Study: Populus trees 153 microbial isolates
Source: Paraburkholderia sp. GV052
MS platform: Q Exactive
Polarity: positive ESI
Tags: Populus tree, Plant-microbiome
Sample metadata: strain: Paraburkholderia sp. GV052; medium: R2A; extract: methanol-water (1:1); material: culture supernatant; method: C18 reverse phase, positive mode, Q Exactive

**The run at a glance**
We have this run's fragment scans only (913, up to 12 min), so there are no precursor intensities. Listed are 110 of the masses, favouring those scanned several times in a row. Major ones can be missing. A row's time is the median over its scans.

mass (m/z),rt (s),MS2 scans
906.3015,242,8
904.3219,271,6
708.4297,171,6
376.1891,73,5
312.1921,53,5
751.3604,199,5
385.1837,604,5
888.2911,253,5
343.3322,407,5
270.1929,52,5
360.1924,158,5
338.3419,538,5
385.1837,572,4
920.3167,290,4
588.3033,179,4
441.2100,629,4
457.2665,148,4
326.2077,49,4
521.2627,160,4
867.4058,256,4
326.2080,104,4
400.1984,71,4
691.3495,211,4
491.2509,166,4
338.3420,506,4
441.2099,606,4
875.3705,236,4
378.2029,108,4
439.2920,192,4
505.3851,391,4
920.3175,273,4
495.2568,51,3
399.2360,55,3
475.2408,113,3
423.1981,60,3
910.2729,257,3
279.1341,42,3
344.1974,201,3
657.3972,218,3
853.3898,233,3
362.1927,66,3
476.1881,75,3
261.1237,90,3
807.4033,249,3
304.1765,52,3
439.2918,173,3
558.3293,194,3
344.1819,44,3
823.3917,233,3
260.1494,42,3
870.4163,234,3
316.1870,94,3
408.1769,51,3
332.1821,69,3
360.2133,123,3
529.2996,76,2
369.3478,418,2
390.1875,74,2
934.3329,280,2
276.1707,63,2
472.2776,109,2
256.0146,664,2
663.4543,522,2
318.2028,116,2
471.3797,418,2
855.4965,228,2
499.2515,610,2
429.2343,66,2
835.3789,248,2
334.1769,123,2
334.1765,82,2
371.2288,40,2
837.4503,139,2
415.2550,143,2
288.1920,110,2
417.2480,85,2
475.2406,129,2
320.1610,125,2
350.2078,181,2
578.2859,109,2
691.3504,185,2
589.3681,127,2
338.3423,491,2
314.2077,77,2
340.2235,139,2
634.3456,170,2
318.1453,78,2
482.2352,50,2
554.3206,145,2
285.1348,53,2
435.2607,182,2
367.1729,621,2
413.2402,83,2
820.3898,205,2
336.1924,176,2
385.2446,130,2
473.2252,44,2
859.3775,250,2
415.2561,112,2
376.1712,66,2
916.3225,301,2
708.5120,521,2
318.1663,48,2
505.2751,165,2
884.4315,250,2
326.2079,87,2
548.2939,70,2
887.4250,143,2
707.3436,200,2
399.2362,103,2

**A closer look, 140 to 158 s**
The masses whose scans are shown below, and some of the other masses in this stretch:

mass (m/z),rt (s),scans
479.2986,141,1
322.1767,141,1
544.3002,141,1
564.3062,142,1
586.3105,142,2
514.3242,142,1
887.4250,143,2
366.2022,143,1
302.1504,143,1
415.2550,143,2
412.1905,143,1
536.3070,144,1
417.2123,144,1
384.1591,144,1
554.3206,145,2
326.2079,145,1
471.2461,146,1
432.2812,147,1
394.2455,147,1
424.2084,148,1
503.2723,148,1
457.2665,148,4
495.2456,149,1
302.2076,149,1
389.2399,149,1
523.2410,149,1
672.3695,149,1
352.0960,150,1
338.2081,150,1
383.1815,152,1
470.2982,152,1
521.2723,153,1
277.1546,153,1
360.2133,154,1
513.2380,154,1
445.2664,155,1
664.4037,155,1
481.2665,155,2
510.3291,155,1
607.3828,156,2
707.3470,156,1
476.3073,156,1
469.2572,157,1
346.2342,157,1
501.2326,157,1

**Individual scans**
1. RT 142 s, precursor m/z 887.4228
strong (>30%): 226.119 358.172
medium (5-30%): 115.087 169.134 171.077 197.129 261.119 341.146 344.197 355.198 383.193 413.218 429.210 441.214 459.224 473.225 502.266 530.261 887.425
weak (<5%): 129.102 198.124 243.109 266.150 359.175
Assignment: Tentative composition C40H59N10O13+.
Peak formulas, by exact mass: 115.087: C5H11N2O+; 169.134: C9H17N2O+; 171.077: C7H11N2O3+; 197.129: C10H17N2O2+; 198.124: C9H16N3O2+; 226.119: C10H16N3O3+; 261.119: C9H17N4O5+; 266.150: C13H20N3O3+; 344.197: C19H26N3O3+; 887.425: C40H59N10O13+ (precursor)

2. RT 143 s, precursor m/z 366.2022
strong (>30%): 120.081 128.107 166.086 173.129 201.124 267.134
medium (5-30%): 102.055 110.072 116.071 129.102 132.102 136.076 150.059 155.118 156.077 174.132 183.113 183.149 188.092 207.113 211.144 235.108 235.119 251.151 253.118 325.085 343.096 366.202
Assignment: Likely formula C18H27N3O5 ([M+H]+, ion C18H28N3O5+).
Peak formulas, by exact mass: 102.055: C4H8NO2+; 110.072: C5H8N3+; 116.071: C5H10NO2+; 128.107: C7H14NO+; 132.102: C6H14NO2+; 136.076: C8H10NO+; 155.118: C8H15N2O+; 156.077: C6H10N3O2+; 166.086: C9H12NO2+; 173.129: C8H17N2O2+; 183.113: C9H15N2O2+; 183.149: C10H19N2O+; 188.092: C8H14NO4+; 201.124: C9H17N2O3+; 207.113: C11H15N2O2+; 211.144: C11H19N2O2+; 235.108: C12H15N2O3+; 253.118: C12H17N2O4+; 267.134: C13H19N2O4+ loss of C5H9NO; 366.202: C18H28N3O5+ (precursor)
Structure candidates for C18H27N3O5 [M+H]+, most likely first: Val-Thr-Phe, CC(C)C(N)C(=O)NC(C(=O)NC(Cc1ccccc1)C(=O)O)C(C)O: 0.44; something else: 0.56

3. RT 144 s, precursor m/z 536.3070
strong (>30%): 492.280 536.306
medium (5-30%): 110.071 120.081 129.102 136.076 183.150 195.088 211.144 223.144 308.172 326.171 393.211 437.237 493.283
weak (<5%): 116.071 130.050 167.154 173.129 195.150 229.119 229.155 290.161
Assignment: Tentative composition C24H43N5NaO7+.
Peak formulas, by exact mass: 110.071: C5H8N3+; 116.071: C5H10NO2+; 130.050: C5H8NO3+; 136.076: C8H10NO+; 167.154: C10H19N2+; 173.129: C8H17N2O2+; 183.150: C10H19N2O+; 195.088: C8H11N4O2+; 195.150: C11H19N2O+; 211.144: C11H19N2O2+; 223.144: C12H19N2O2+; 229.119: C10H17N2O4+; 229.155: C11H21N2O3+; 308.172: C14H22N5O3+; 326.171: C15H24N3O5+; 393.211: C17H30N4NaO5+; 437.237: C19H34N4NaO6+ loss of C5H9NO; 492.280: C22H39N5NaO6+ loss of C2H4O; 536.306: C24H43N5NaO7+ (precursor)

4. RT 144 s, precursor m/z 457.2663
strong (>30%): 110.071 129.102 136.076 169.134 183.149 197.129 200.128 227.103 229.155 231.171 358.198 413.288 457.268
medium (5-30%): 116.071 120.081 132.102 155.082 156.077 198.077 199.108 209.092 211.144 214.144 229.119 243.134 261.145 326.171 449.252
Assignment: Likely formula C21H36N4O7 ([M+H]+, ion C21H37N4O7+). This scan alone may not settle the call.
Peak formulas, by exact mass: 110.071: C5H8N3+; 116.071: C5H10NO2+; 132.102: C6H14NO2+; 136.076: C8H10NO+; 155.082: C7H11N2O2+; 156.077: C6H10N3O2+; 169.134: C9H17N2O+; 183.149: C10H19N2O+; 197.129: C10H17N2O2+; 198.077: C9H12NO4+; 199.108: C9H15N2O3+; 200.128: C10H18NO3+; 209.092: C10H13N2O3+; 211.144: C11H19N2O2+; 214.144: C11H20NO3+; 227.103: C10H15N2O4+; 229.119: C10H17N2O4+; 229.155: C11H21N2O3+; 231.171: C11H23N2O3+; 243.134: C11H19N2O4+; 261.145: C11H21N2O5+; 326.171: C15H24N3O5+; 358.198: C16H28N3O6+ loss of C5H9NO; 457.268: C21H37N4O7+ (precursor)

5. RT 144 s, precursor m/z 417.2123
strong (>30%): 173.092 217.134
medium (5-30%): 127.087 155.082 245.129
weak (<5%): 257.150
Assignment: Tentatively O=C(O)CNC(=O)C1CCCN1C(=O)C(Cc1ccccc1)NC(=O)C1CCCN1 or a related isomer (C21H28N4O5, [M+H]+).
Peak formulas, by exact mass: 127.087: C6H11N2O+; 155.082: C7H11N2O2+; 173.092: C7H13N2O3+; 217.134: C13H17N2O+; 245.129: C14H17N2O2+; 257.150: C12H21N2O4+

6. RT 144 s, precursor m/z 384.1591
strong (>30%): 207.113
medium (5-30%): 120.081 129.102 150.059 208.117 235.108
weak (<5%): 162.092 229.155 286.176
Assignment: [M+H]+ of C17H25N3O5S; probably Ser-Phe-Met, CSCCC(NC(=O)C(Cc1ccccc1)NC(=O)C(N)CO)C(=O)O or a near isomer. Likely class: Polypeptides.
Peak formulas, by exact mass: 150.059: C5H12NO2S+; 162.092: C10H12NO+; 207.113: C11H15N2O2+; 229.155: C11H21N2O3+; 235.108: C12H15N2O3+; 286.176: C13H24N3O4+ loss of C4H2OS

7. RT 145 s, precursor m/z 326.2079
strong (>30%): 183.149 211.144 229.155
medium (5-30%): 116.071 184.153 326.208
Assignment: Likely formula C16H27N3O4 ([M+H]+, ion C16H28N3O4+).
Peak formulas, by exact mass: 116.071: C5H10NO2+; 183.149: C10H19N2O+; 211.144: C11H19N2O2+; 229.155: C11H21N2O3+ loss of C5H7NO; 326.208: C16H28N3O4+ (precursor)
Structure candidates for C16H27N3O4 [M+H]+, most likely first: Pro-Ile-Pro, CCC(C)C(NC(=O)C1CCCN1)C(=O)N1CCCC1C(=O)O: 0.47; Pro-Leu-Pro, CC(C)CC(NC(=O)C1CCCN1)C(=O)N1CCCC1C(=O)O: 0.14; something else: 0.39

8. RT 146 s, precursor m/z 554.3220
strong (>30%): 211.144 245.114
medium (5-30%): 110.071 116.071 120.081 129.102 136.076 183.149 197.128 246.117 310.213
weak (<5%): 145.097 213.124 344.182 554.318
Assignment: Likely formula C26H43N5O8 ([M+H]+, ion C26H44N5O8+).
Peak formulas, by exact mass: 110.071: C5H8N3+; 116.071: C5H10NO2+; 136.076: C8H10NO+; 145.097: C6H13N2O2+; 183.149: C10H19N2O+; 197.128: C10H17N2O2+; 211.144: C11H19N2O2+; 213.124: C10H17N2O3+; 245.114: C10H17N2O5+; 310.213: C16H28N3O3+; 344.182: C15H26N3O6+; 554.318: C26H44N5O8+ (precursor)
Structure candidates for C26H43N5O8 [M+H]+, most likely first: CC(C)CC(N)C(=O)N1CCCC1C(=O)NC(C(=O)N1CCCC1C(=O)NC(CCC(=O)O)C(=O)O)C(C)C (in silico): 0.09; CCC(C)C(N)C(=O)N1CCCC1C(=O)NC(C(=O)N1CCCC1C(=O)NC(CCC(=O)O)C(=O)O)C(C)C (in silico): 0.03; something else: 0.88

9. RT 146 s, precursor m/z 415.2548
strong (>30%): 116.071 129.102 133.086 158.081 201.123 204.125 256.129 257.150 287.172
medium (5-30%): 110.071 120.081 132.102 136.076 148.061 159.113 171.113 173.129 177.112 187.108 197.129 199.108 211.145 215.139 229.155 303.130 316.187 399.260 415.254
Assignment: Likely formula C19H34N4O6 ([M+H]+, ion C19H35N4O6+). This scan alone may not settle the call.
Peak formulas, by exact mass: 110.071: C5H8N3+; 116.071: C5H10NO2+; 132.102: C6H14NO2+; 133.086: C6H13O3+; 136.076: C8H10NO+; 148.061: C5H10NO4+; 158.081: C7H12NO3+; 159.113: C7H15N2O2+; 171.113: C8H15N2O2+; 173.129: C8H17N2O2+; 177.112: C8H17O4+; 187.108: C8H15N2O3+; 197.129: C10H17N2O2+; 199.108: C9H15N2O3+; 201.123: C9H17N2O3+; 211.145: C11H19N2O2+; 215.139: C10H19N2O3+; 229.155: C11H21N2O3+; 256.129: C11H18N3O4+; 257.150: C12H21N2O4+; 287.172: C12H23N4O4+; 303.130: C11H19N4O6+; 316.187: C14H26N3O5+ loss of C5H9NO; 415.254: C19H35N4O6+ (precursor)

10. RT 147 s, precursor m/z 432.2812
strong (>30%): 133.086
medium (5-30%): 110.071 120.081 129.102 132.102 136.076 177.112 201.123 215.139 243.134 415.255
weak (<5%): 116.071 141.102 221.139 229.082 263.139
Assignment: Comes out with scan 9, and the two masses fit one molecule, C19H34N4O6, as [M+H]+ there and [M+NH4]+ here. From this scan alone: [M+NH4]+ of C18H38O10; probably Nonaethylene glycol, OCCOCCOCCOCCOCCOCCOCCOCCOCCO or a near isomer. Likely class: Organooxygen compounds.
Peak formulas, by exact mass: 133.086: C6H13O3+; 177.112: C8H17O4+; 221.139: C10H21O5+; 415.255: C18H39O10+ loss of NH3
Structure candidates for C18H38O10 [M+NH4]+, most likely first: Nonaethylene glycol, OCCOCCOCCOCCOCCOCCOCCOCCOCCO: 0.37; something else: 0.63

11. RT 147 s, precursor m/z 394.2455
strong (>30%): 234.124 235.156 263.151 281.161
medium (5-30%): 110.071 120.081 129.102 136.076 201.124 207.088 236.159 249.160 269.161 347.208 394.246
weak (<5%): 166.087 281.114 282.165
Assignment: Tentative formulas, best first: C19H32N5O4+ 0.90. If right, neutral C19H31N5O4, [M+H]+. If C19H32N5O4+: fragment formulas: 347.208 C18H27N4O3+, 281.161 C13H21N4O3+, 269.161 C12H21N4O3+, 263.151 C13H19N4O2+, 249.160 C14H21N2O2+, 235.156 C12H19N4O+, 234.124 C12H16N3O2+, 207.088 C9H11N4O2+, 201.124 C9H17N2O3+, 166.087 C9H12NO2+, 136.076 C8H10NO+, 110.071 C5H8N3+. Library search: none.

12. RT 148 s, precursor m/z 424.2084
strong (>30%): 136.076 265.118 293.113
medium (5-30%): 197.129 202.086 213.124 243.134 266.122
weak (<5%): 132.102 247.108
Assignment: Tentatively Tyr-Leu-Glu, CC(C)CC(NC(=O)C(N)Cc1ccc(O)cc1)C(=O)NC(CCC(=O)O)C(=O)O or a related isomer (C20H29N3O7, [M+H]+).
Peak formulas, by exact mass: 132.102: C6H14NO2+; 136.076: C8H10NO+; 197.129: C10H17N2O2+; 202.086: C12H12NO2+; 213.124: C10H17N2O3+; 243.134: C11H19N2O4+; 247.108: C13H15N2O3+; 265.118: C13H17N2O4+; 293.113: C14H17N2O5+

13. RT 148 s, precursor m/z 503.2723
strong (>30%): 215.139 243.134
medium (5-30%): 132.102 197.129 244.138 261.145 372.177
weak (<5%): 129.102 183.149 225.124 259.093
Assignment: Tentatively CC(C)CC(N)C(=O)NC(CCC(=O)O)C(=O)NC(CCC(=O)O)C(=O)NC(CC(C)C)C(=O)O or a related isomer (C22H38N4O9, [M+H]+). Likely class: Polypeptides.
Peak formulas, by exact mass: 132.102: C6H14NO2+; 183.149: C10H19N2O+; 197.129: C10H17N2O2+; 215.139: C10H19N2O3+; 225.124: C11H17N2O3+; 243.134: C11H19N2O4+; 259.093: C10H15N2O6+; 261.145: C11H21N2O5+; 372.177: C16H26N3O7+
Structure candidates for C22H38N4O9 [M+H]+, most likely first: CC(C)CC(N)C(=O)NC(CCC(=O)O)C(=O)NC(CCC(=O)O)C(=O)NC(CC(C)C)C(=O)O: 0.16; something else: 0.84

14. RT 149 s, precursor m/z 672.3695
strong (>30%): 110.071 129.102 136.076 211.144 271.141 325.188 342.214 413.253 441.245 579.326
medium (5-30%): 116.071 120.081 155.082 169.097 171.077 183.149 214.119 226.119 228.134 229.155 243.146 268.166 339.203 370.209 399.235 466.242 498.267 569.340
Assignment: Tentative composition C28H50N9O10+.
Peak formulas, by exact mass: 110.071: C5H8N3+; 116.071: C5H10NO2+; 136.076: C8H10NO+; 155.082: C7H11N2O2+; 169.097: C8H13N2O2+; 171.077: C7H11N2O3+; 183.149: C10H19N2O+; 211.144: C11H19N2O2+; 214.119: C9H16N3O3+; 226.119: C10H16N3O3+; 228.134: C10H18N3O3+; 229.155: C11H21N2O3+; 243.146: C10H19N4O3+; 268.166: C13H22N3O3+; 271.141: C11H19N4O4+; 498.267: C21H36N7O7+; 569.340: C25H45N8O7+; 579.326: C26H43N8O7+ loss of C2H7NO3

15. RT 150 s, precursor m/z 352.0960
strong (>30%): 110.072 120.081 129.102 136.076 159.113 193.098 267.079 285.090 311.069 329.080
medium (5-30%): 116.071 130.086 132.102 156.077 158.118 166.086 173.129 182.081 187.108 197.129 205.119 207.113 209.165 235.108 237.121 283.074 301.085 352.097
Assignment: Fragments with one fitting formula: 156.077 C6H10N3O2+, 136.076 C8H10NO+, 132.102 C6H14NO2+, 130.086 C6H12NO2+, 116.071 C5H10NO2+, 110.072 C5H8N3+. No confident formula. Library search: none.

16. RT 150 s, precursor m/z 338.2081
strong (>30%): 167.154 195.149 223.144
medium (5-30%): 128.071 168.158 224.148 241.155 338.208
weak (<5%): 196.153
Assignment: Likely formula C17H27N3O4 ([M+H]+, ion C17H28N3O4+).
Peak formulas, by exact mass: 128.071: C6H10NO2+; 167.154: C10H19N2+; 195.149: C11H19N2O+; 223.144: C12H19N2O2+; 241.155: C12H21N2O3+ loss of C5H7NO; 338.208: C17H28N3O4+ (precursor)

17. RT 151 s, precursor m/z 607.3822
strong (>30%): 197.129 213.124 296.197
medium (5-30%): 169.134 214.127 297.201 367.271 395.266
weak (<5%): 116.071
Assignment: Tentatively CC(C)C(NC(=O)C1CCCN1)C(=O)NC(C(=O)NC(C(=O)N1CCCC1C(=O)N1CCCC1C(=O)O)C(C)C)C(C)C or a related isomer (C30H50N6O7, [M+H]+). Likely class: Polypeptides.
Peak formulas, by exact mass: 116.071: C5H10NO2+; 169.134: C9H17N2O+; 197.129: C10H17N2O2+; 213.124: C10H17N2O3+; 296.197: C15H26N3O3+; 395.266: C20H35N4O4+

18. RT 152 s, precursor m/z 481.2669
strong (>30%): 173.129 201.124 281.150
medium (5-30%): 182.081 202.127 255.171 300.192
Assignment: Likely formula C23H36N4O7 ([M+H]+, ion C23H37N4O7+). Likely class: Polypeptides.
Peak formulas, by exact mass: 173.129: C8H17N2O2+; 182.081: C9H12NO3+; 201.124: C9H17N2O3+; 255.171: C13H23N2O3+; 281.150: C14H21N2O4+; 300.192: C14H26N3O4+
Structure candidates for C23H36N4O7 [M+H]+, most likely first: CCC(C)C(NC(=O)C(N)CO)C(=O)NC(C(=O)NC(Cc1ccc(O)cc1)C(=O)O)C(C)C (in silico): 0.06; CC(C)CC(NC(=O)C(N)CO)C(=O)NC(C(=O)NC(Cc1ccc(O)cc1)C(=O)O)C(C)C (in silico): 0.04; something else: 0.90

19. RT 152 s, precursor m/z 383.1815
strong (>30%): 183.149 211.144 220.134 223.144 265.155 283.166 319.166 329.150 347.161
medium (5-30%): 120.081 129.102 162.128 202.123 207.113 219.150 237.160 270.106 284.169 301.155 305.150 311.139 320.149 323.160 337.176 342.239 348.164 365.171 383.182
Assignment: Likely formula C18H26N2O7 ([M+H]+, ion C18H27N2O7+).
Peak formulas, by exact mass: 162.128: C11H16N+; 183.149: C10H19N2O+; 202.123: C13H16NO+; 207.113: C11H15N2O2+; 211.144: C11H19N2O2+; 219.150: C13H19N2O+; 220.134: C13H18NO2+; 223.144: C12H19N2O2+; 237.160: C13H21N2O2+; 265.155: C14H21N2O3+; 283.166: C14H23N2O4+; 301.155: C17H21N2O3+; 305.150: C16H21N2O4+ loss of C2H6O3; 311.139: C18H19N2O3+; 319.166: C17H23N2O4+ loss of CH2O2 + H2O; 320.149: C17H22NO5+ loss of CH5NO2; 323.160: C16H23N2O5+ loss of C2H4O2; 329.150: C18H21N2O4+ loss of 3 H2O; 337.176: C17H25N2O5+ loss of CH2O2; 347.161: C18H23N2O5+ loss of 2 H2O; 365.171: C18H25N2O6+ loss of H2O; 383.182: C18H27N2O7+ (precursor)

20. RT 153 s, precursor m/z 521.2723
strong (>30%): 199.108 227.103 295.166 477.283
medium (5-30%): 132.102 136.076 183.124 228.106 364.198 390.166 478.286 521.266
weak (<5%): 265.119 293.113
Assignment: Tentative composition C24H37N6O7+.
Peak formulas, by exact mass: 132.102: C6H14NO2+; 136.076: C8H10NO+; 183.124: C8H15N4O+; 199.108: C9H15N2O3+; 227.103: C10H15N2O4+; 265.119: C13H17N2O4+; 293.113: C14H17N2O5+; 295.166: C15H23N2O4+; 364.198: C17H26N5O4+; 390.166: C19H24N3O6+; 477.283: C23H37N6O5+ loss of CO2; 521.266: C24H37N6O7+ (precursor)

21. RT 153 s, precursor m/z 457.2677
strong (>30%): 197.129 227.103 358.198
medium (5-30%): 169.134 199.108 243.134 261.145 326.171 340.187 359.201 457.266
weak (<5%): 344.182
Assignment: Likely formula C21H36N4O7 ([M+H]+, ion C21H37N4O7+).
Peak formulas, by exact mass: 169.134: C9H17N2O+; 197.129: C10H17N2O2+; 199.108: C9H15N2O3+; 227.103: C10H15N2O4+; 243.134: C11H19N2O4+; 261.145: C11H21N2O5+; 326.171: C15H24N3O5+; 340.187: C16H26N3O5+; 344.182: C15H26N3O6+; 358.198: C16H28N3O6+ loss of C5H9NO; 457.266: C21H37N4O7+ (precursor)

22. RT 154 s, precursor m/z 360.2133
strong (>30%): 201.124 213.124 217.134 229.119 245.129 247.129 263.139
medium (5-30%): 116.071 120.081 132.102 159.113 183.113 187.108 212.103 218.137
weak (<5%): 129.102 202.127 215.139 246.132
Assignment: Likely formula C16H29N3O6 ([M+H]+, ion C16H30N3O6+).
Peak formulas, by exact mass: 116.071: C5H10NO2+; 132.102: C6H14NO2+; 159.113: C7H15N2O2+; 183.113: C9H15N2O2+; 187.108: C8H15N2O3+; 201.124: C9H17N2O3+; 212.103: C9H14N3O3+; 213.124: C10H17N2O3+; 215.139: C10H19N2O3+; 217.134: C13H17N2O+; 229.119: C10H17N2O4+; 245.129: C14H17N2O2+; 247.129: C10H19N2O5+; 263.139: C14H19N2O3+

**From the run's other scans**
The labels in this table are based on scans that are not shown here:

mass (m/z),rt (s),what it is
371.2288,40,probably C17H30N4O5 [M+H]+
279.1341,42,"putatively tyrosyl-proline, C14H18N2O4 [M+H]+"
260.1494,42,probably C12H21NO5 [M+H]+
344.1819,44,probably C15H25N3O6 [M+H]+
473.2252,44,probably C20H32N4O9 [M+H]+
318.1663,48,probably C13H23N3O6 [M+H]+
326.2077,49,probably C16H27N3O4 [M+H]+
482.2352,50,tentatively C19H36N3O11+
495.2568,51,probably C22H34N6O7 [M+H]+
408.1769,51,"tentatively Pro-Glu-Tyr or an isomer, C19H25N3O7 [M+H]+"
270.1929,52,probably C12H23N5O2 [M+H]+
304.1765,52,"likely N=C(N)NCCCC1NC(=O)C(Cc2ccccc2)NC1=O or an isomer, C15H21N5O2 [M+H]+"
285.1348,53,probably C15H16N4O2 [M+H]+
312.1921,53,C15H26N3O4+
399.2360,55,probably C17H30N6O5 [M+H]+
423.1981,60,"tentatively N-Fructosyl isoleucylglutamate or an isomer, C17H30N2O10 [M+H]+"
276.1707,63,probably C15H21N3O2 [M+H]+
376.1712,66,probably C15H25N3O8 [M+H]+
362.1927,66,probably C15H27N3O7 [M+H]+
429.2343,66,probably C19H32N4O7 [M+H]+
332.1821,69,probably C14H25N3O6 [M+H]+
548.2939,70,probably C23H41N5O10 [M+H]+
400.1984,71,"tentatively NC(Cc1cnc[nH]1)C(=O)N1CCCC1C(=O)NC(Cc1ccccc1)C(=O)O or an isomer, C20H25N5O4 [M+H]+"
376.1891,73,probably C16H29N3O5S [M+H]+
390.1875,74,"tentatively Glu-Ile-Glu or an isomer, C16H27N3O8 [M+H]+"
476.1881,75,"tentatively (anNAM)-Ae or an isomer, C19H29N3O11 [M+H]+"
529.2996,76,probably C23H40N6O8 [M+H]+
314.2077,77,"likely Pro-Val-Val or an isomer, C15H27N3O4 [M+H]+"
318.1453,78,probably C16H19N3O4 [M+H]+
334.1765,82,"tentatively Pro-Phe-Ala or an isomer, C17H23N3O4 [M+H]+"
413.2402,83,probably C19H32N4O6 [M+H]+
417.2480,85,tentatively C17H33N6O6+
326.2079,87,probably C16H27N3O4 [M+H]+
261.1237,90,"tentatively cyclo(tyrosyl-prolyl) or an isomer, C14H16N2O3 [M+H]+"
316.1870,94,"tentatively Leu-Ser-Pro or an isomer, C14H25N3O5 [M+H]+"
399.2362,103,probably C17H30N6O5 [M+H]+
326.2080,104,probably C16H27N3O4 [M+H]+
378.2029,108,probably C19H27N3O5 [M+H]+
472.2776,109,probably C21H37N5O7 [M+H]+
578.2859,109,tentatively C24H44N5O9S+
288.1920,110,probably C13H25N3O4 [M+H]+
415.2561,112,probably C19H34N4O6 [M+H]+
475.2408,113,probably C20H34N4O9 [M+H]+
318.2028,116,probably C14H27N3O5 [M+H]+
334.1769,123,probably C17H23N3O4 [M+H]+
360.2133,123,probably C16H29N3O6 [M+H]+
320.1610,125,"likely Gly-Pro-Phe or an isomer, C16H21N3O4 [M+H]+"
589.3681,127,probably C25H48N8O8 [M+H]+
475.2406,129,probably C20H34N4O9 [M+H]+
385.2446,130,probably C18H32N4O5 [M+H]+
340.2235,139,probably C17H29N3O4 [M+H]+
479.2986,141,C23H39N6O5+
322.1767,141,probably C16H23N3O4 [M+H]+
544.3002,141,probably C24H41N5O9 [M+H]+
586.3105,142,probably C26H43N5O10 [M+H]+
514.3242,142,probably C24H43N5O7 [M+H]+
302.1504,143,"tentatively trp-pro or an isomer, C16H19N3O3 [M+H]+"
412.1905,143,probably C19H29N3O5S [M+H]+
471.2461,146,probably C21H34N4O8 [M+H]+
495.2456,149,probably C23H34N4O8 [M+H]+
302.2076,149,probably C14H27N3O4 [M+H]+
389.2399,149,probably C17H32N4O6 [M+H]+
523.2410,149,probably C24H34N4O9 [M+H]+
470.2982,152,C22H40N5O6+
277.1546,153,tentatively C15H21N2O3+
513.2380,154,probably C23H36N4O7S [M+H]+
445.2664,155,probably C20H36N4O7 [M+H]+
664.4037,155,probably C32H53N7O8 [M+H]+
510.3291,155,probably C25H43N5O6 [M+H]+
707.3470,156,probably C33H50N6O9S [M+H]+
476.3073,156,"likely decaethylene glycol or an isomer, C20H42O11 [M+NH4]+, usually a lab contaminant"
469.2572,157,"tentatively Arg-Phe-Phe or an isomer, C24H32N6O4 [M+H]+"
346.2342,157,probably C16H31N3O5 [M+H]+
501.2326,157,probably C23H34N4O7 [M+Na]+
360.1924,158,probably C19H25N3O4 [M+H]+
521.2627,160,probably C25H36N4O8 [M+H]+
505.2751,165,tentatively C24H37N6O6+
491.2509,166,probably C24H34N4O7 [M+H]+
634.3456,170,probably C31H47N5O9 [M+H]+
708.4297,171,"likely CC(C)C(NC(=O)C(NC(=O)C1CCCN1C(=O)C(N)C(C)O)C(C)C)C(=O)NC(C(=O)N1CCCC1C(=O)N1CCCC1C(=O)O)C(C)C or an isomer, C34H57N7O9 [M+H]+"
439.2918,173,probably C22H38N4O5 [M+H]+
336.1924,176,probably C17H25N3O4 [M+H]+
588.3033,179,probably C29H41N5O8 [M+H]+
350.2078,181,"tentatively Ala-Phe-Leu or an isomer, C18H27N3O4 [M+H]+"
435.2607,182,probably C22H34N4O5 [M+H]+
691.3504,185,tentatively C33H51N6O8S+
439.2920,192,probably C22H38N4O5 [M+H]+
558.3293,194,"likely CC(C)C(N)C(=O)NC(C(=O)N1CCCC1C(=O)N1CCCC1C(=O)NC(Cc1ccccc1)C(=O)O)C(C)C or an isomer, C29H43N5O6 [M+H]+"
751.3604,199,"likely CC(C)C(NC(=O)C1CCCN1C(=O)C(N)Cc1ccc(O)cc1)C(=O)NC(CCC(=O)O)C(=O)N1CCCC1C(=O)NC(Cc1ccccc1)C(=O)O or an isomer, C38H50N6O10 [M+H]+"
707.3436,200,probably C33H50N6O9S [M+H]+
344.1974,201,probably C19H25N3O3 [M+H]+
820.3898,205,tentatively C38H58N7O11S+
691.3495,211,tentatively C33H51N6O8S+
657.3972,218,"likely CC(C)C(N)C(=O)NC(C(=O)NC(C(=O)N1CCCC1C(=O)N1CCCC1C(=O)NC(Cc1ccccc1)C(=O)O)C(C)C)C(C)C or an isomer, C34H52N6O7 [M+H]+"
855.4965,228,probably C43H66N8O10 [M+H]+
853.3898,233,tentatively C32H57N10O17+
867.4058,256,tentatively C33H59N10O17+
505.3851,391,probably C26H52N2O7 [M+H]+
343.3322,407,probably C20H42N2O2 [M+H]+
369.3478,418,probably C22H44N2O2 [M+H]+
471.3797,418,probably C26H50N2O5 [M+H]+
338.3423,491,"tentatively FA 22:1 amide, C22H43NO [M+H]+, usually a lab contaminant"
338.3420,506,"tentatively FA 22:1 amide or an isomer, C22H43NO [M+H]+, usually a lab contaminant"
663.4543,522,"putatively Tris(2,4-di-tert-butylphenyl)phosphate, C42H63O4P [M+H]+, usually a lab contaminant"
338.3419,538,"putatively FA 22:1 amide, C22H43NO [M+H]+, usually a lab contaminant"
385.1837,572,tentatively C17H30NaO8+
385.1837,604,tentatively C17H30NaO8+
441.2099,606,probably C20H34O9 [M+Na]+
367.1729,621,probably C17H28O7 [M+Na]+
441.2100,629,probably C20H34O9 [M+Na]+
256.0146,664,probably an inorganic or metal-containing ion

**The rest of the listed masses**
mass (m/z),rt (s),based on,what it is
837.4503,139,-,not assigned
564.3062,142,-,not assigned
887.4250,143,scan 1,tentatively C40H59N10O13+
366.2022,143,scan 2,probably C18H27N3O5 [M+H]+
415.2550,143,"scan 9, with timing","probably C19H34N4O6 [M+H]+, though it may just be [M+H]+ of the molecule that gives 432.2812 (likely Nonaethylene glycol or an isomer), usually a lab contaminant"
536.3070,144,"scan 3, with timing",probably [M+Na]+ of the molecule that gives 514.3242 (C24H43N5O7)
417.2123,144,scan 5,"tentatively O=C(O)CNC(=O)C1CCCN1C(=O)C(Cc1ccccc1)NC(=O)C1CCCN1 or an isomer, C21H28N4O5 [M+H]+"
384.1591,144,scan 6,"likely Ser-Phe-Met or an isomer, C17H25N3O5S [M+H]+"
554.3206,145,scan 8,probably C26H43N5O8 [M+H]+
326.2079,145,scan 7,probably C16H27N3O4 [M+H]+
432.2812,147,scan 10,"likely Nonaethylene glycol or an isomer, C18H38O10 [M+NH4]+, usually a lab contaminant"
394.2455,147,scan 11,not assigned
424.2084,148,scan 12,"tentatively Tyr-Leu-Glu or an isomer, C20H29N3O7 [M+H]+"
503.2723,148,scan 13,"tentatively CC(C)CC(N)C(=O)NC(CCC(=O)O)C(=O)NC(CCC(=O)O)C(=O)NC(CC(C)C)C(=O)O or an isomer, C22H38N4O9 [M+H]+"
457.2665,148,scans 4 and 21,probably C21H36N4O7 [M+H]+
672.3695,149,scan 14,tentatively C28H50N9O10+
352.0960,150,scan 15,not assigned
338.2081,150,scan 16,probably C17H27N3O4 [M+H]+
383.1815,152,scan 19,probably C18H26N2O7 [M+H]+
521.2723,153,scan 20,tentatively C24H37N6O7+
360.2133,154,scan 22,probably C16H29N3O6 [M+H]+
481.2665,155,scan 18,probably C23H36N4O7 [M+H]+
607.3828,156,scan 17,"tentatively CC(C)C(NC(=O)C1CCCN1)C(=O)NC(C(=O)NC(C(=O)N1CCCC1C(=O)N1CCCC1C(=O)O)C(C)C)C(C)C or an isomer, C30H50N6O7 [M+H]+"
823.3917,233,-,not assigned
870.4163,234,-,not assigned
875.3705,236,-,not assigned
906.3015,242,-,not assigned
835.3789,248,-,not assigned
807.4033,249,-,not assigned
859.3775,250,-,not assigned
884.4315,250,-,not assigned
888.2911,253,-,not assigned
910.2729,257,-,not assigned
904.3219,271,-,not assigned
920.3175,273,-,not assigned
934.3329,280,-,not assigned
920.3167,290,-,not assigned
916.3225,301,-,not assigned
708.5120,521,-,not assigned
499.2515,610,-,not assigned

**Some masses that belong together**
- At 142 s, 2 masses probably come from one molecule, C24H43N5O7: 514.3242 [M+H]+ and 536.3070 [M+Na]+.